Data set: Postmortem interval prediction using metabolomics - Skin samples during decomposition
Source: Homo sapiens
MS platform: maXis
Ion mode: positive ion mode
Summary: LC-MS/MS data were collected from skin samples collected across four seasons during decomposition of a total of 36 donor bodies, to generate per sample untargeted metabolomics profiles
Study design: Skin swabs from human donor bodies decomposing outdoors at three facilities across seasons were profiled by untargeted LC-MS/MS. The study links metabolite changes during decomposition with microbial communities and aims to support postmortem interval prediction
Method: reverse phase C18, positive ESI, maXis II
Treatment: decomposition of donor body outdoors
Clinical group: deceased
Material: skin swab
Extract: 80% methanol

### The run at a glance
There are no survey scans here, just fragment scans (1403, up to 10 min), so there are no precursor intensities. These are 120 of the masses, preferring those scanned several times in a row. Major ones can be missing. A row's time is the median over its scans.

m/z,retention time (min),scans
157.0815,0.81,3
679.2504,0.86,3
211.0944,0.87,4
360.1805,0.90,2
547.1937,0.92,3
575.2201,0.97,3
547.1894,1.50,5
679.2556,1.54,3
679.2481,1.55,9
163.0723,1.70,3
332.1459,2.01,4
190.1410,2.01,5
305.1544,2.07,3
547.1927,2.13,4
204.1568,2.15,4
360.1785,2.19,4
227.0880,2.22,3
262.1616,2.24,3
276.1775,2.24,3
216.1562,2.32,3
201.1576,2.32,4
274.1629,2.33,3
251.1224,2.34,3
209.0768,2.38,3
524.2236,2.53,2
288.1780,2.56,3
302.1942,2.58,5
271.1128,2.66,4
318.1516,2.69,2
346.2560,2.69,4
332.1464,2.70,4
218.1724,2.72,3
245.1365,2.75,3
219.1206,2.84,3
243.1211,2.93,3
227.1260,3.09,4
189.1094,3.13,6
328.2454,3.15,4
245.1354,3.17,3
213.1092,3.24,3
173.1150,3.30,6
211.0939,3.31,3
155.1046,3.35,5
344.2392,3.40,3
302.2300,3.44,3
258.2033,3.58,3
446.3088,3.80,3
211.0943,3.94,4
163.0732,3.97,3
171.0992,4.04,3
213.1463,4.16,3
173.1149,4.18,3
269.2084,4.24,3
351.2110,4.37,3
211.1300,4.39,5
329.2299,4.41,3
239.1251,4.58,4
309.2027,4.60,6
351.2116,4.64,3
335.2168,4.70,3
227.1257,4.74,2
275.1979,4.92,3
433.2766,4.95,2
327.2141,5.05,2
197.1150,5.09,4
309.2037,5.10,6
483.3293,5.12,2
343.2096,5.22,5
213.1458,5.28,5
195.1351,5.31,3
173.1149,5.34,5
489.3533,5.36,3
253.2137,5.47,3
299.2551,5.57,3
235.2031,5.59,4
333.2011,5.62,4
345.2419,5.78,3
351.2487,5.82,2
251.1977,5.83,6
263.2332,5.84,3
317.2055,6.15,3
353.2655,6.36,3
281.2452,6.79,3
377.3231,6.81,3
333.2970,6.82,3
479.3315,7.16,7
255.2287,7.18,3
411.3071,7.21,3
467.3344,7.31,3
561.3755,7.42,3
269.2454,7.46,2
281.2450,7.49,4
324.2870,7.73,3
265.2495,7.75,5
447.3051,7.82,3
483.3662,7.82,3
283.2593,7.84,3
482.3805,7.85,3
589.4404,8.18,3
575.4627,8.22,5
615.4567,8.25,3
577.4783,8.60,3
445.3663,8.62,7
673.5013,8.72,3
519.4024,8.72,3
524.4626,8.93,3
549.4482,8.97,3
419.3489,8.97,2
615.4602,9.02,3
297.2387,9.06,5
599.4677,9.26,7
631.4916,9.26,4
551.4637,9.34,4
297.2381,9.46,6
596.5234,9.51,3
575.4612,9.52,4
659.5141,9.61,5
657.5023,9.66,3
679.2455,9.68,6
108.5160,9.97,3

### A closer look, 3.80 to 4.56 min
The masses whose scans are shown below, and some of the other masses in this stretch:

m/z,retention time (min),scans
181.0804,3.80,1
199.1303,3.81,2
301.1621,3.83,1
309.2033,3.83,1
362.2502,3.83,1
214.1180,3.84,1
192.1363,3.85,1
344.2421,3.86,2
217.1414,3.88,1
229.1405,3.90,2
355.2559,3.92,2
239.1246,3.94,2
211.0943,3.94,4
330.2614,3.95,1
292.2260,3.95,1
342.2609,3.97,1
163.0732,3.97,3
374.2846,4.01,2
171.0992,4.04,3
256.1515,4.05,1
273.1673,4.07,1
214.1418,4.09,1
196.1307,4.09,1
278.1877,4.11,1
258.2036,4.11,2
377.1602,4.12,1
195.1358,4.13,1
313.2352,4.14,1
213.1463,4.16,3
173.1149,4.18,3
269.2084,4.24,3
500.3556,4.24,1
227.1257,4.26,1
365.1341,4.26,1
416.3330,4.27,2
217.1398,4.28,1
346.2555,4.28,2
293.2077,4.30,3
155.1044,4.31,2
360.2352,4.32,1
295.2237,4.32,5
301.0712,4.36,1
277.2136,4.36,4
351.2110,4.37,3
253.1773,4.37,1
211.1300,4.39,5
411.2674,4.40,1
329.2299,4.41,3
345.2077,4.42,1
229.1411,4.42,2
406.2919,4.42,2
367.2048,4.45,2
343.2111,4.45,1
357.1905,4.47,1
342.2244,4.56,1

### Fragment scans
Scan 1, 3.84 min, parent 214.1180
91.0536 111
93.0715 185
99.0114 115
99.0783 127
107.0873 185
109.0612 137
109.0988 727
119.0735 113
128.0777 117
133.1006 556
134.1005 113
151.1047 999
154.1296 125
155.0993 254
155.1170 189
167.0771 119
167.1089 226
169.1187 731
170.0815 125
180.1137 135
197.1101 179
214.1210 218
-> Ion formula C12H17NNaO+; adduct and structure open. Another ion of the same compound would help confirm this. Some main peaks are unassigned, so the spectrum may be mixed.

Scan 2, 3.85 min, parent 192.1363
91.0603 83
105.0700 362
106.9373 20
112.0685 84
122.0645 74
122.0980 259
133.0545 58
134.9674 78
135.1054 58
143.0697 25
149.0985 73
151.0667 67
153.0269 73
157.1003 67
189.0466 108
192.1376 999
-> Tentatively C4 0 N-Acyl 2-phenylethylamine, CCCC(=O)NCCc1ccccc1 (C12H17NO, [M+H]+).
Chance of each structure for C12H17NO [M+H]+: C4 0 N-Acyl 2-phenylethylamine, CCCC(=O)NCCc1ccccc1, p=0.56; not listed, p=0.44
Peaks: 192.1376 = C12H18NO+ (precursor); 157.1003 = C12H13+; 122.0980 = C8H12N+; 105.0700 = C8H9+

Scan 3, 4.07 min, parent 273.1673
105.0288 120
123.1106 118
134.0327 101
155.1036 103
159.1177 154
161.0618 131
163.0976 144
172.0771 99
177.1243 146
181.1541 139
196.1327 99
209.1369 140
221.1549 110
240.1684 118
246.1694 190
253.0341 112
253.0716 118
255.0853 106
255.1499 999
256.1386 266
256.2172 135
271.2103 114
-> Ion formula probably C14H25O5+. A better scan would help confirm this. Some main peaks are unassigned, so the spectrum may be mixed.

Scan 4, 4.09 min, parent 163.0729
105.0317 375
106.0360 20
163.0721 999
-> Ion formula probably C8H12NaO2+. A better scan would help confirm this.
Peaks: 163.0721 = C8H12NaO2+ (precursor); 105.0317 = C5H6NaO+

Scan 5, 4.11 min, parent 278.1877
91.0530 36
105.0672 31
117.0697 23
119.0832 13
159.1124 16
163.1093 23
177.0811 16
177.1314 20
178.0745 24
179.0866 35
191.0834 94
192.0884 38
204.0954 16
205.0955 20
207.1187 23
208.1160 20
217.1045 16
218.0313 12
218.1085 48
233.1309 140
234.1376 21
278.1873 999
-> Ion formula C20H24N+; adduct and structure open.

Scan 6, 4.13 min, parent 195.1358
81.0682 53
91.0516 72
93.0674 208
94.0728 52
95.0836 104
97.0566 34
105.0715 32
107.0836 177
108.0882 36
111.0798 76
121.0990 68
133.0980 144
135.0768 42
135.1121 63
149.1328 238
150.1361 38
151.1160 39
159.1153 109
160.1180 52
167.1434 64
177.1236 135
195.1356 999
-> Mass differences fit 2 H2O to 159.1153.

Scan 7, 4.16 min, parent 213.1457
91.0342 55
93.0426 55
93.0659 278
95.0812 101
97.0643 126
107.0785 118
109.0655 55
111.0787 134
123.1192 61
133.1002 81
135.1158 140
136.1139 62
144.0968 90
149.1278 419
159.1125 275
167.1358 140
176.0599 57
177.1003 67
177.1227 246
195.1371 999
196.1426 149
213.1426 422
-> Ion formula C12H21O3+; adduct and structure open. A better scan would help confirm this.

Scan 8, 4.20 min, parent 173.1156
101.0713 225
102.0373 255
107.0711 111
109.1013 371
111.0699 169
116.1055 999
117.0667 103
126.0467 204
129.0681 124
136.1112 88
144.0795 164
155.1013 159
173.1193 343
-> Ion formula C9H17O3+; adduct and structure open. A better scan would help confirm this.

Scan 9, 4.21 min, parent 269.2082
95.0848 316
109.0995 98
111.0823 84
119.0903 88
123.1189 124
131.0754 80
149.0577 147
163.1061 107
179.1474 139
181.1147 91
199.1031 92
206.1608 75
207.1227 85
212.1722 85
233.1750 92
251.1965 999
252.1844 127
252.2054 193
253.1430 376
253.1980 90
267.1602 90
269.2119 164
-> Ion formula probably C16H29O3+. A better scan would help confirm this.

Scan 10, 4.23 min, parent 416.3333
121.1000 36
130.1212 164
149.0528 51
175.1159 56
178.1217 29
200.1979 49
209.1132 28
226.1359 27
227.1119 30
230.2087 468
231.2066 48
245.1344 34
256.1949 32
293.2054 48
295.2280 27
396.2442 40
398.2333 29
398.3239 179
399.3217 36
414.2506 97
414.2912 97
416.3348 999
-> Ion formula probably C23H46NO5+. A better scan would help confirm this.

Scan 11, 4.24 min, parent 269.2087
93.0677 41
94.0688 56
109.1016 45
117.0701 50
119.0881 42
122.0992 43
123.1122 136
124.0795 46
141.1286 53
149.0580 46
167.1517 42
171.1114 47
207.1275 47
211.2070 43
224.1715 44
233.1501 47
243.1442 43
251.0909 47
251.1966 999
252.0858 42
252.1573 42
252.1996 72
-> Ion formula probably C16H29O3+. A better scan would help confirm this.

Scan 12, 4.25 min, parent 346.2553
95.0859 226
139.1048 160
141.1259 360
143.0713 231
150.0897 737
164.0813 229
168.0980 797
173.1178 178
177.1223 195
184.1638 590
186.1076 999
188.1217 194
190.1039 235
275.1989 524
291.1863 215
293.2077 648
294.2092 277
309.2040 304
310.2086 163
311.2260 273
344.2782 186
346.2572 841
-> Ion formula probably C18H36NO5+. A better scan would help confirm this. Some main peaks are unassigned, so the spectrum may be mixed.

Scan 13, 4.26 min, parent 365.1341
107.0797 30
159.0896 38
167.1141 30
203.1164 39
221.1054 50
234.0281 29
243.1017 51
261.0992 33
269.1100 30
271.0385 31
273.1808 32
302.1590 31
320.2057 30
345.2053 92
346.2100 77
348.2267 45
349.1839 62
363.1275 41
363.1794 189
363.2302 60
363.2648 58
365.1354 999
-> Ion formula C20H22NaO5+; adduct and structure open. Another ion of the same compound would help confirm this.

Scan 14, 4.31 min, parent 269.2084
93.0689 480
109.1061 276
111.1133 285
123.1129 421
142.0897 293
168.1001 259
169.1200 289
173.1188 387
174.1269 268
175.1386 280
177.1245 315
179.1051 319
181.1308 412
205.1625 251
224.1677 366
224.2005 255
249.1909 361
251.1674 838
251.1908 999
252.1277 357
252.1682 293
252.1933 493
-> Ion formula probably C16H29O3+. A better scan would help confirm this. Some main peaks are unassigned, so the spectrum may be mixed.

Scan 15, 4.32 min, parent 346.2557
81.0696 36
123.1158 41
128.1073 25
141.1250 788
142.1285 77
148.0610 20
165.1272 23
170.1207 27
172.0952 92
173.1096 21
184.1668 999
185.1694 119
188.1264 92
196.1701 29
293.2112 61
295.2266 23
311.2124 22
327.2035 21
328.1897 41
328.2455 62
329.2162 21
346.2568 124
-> Ion formula probably C18H36NO5+. A better scan would help confirm this. Some main peaks are unassigned, so the spectrum may be mixed.

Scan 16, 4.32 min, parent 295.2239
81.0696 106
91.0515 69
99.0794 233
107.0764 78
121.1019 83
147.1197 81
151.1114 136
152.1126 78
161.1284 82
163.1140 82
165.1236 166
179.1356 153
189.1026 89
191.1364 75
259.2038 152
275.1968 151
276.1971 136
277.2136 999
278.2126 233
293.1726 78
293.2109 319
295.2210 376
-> Ion formula probably C18H31O3+. Class: Fatty Acyls.
Peaks: 277.2136 = C18H29O2+; 259.2038 = C18H27O+; 151.1114 = C10H15O+; 121.1019 = C9H13+; 99.0794 = C6H11O+; 81.0696 = C6H9+

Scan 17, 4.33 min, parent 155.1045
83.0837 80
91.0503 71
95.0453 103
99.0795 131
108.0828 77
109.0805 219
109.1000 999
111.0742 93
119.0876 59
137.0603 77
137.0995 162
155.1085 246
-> Likely formula C9H14O2 ([M+H]+, ion C9H15O2+). A better scan would help confirm this.
Chance of each structure for C9H14O2 [M+H]+: 2-nonen-4-olide, CCCCCC1C=CC(=O)O1, p=0.39; 2-butan-2-yl-2,3-dihydropyran-6-one, CCC(C)C1CC=CC(=O)O1, p=0.05; 2-butyl-3-methyl-2H-furan-5-one, CCCCC1OC(=O)C=C1C, p=0.03; not listed, p=0.53
Peaks: 155.1085 = C9H15O2+ (precursor); 109.1000 = C8H13+; 99.0795 = C6H11O+

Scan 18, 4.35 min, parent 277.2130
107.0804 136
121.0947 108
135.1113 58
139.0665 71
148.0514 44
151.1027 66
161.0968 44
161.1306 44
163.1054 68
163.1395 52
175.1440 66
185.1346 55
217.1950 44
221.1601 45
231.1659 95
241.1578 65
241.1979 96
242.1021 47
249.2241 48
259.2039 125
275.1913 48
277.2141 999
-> Ion formula probably C18H29O2+. A better scan would help confirm this.

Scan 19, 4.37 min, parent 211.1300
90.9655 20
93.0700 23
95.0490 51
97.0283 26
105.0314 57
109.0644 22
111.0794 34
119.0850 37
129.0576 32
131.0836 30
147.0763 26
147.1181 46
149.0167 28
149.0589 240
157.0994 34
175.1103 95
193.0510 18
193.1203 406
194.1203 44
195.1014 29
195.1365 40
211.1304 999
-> Ion formula probably C10H20NaO3+.
Chance of each structure for C10H20O3 [M+Na]+: 2-Hexyl-1,3-dioxan-5-ol, CCCCCCC1OCC(O)CO1, p=0.19; not listed, p=0.81
Peaks: 211.1304 = C10H20NaO3+ (precursor); 195.1014 = C9H16NaO3+; 193.1203 = C10H18NaO2+; 109.0644 = C7H9O+; 95.0490 = C6H7O+; 93.0700 = C7H9+

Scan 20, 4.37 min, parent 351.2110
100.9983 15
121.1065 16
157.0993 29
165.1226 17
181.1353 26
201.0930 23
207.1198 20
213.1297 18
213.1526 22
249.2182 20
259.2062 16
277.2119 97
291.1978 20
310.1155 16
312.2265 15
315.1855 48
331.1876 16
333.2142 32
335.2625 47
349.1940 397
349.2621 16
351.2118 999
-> Ion formula probably C18H32NaO5+. Another ion of the same compound would help confirm this.

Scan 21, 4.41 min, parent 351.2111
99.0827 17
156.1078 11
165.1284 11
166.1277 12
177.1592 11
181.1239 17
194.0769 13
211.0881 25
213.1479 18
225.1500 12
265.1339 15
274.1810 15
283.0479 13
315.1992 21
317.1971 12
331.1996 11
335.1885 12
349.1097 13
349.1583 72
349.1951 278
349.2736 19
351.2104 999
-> Ion formula probably C18H32NaO5+. Another ion of the same compound would help confirm this.

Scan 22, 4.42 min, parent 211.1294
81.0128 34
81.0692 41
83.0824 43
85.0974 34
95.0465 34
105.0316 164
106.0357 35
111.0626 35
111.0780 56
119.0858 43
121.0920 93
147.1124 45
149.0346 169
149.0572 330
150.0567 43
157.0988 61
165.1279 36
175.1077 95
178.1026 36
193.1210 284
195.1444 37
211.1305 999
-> Mass differences fit H2O to 193.1210, 2 H2O to 175.1077, 3 H2O to 157.0988, CH2O2 + H2O to 147.1124.

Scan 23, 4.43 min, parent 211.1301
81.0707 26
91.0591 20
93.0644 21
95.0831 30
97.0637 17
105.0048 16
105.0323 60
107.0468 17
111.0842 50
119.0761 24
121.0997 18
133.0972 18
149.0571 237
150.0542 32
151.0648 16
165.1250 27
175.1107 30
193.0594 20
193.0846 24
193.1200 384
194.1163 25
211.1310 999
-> Ion formula C12H19O3+; adduct and structure open. A better scan would help confirm this.

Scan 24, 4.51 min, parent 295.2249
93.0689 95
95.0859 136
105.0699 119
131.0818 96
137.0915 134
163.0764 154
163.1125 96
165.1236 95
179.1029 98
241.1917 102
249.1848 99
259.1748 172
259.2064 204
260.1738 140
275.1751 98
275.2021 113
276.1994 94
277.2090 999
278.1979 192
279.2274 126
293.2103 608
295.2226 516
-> Mass differences fit NH3 to 278.1979, 2 H2O to 259.2064.

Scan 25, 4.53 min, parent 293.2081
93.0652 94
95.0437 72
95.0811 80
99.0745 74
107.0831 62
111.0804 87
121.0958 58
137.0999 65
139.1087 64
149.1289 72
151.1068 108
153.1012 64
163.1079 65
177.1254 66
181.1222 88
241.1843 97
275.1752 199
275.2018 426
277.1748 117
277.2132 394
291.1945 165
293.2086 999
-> Ion formula C18H29O3+; adduct and structure open. A better scan would help confirm this.

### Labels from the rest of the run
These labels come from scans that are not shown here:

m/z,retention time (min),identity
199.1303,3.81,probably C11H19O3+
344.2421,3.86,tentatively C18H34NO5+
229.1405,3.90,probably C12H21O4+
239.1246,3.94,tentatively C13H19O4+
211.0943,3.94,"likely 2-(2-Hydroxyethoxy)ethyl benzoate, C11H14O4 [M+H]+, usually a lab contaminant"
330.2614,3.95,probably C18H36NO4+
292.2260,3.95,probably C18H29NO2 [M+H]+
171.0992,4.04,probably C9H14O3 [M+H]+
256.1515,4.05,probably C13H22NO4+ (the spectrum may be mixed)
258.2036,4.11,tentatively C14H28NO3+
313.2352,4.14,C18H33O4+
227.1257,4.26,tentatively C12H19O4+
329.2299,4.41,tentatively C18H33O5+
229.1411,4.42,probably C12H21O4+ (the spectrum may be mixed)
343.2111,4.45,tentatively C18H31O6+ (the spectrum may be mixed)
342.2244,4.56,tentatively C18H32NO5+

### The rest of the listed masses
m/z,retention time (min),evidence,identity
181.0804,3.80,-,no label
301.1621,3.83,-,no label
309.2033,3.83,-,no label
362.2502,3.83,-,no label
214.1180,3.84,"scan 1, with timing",probably [M+Na]+ of the molecule that gives 192.1363 (tentatively C4 0 N-Acyl 2-phenylethylamine)
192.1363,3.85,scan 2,"tentatively C4 0 N-Acyl 2-phenylethylamine, C12H17NO [M+H]+"
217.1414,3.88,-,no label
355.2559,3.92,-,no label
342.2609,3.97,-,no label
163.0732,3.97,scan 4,tentatively C8H12NaO2+
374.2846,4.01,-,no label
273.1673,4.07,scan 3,tentatively C14H25O5+ (the spectrum may be mixed)
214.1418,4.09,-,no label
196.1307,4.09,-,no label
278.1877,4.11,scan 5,probably C20H24N+
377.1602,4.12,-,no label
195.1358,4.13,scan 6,no label
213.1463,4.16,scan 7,probably C12H21O3+
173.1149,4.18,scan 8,probably C9H17O3+
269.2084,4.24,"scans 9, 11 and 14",tentatively C16H29O3+
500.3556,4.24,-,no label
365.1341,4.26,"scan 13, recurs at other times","probably C20H22NaO5+ (perhaps background, or a peak's tail)"
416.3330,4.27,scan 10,tentatively C23H46NO5+
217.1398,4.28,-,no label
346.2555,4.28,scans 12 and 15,tentatively C18H36NO5+ (the spectrum may be mixed)
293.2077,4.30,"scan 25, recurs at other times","probably C18H29O3+ (perhaps background, or a peak's tail)"
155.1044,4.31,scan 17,probably C9H14O2 [M+H]+
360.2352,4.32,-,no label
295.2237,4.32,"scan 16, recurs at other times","tentatively C18H31O3+ (perhaps background, or a peak's tail)"
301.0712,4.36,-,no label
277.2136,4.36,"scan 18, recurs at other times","tentatively C18H29O2+ (perhaps background, or a peak's tail)"
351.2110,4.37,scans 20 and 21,tentatively C18H32NaO5+
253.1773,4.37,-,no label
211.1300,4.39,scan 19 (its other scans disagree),tentatively C10H20NaO3+
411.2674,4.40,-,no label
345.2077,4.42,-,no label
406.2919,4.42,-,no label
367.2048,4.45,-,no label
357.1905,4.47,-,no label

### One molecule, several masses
- At 3.85 min, 2 masses probably come from one molecule, tentatively C4 0 N-Acyl 2-phenylethylamine (C12H17NO): 192.1363 [M+H]+ and 214.1180 [M+Na]+.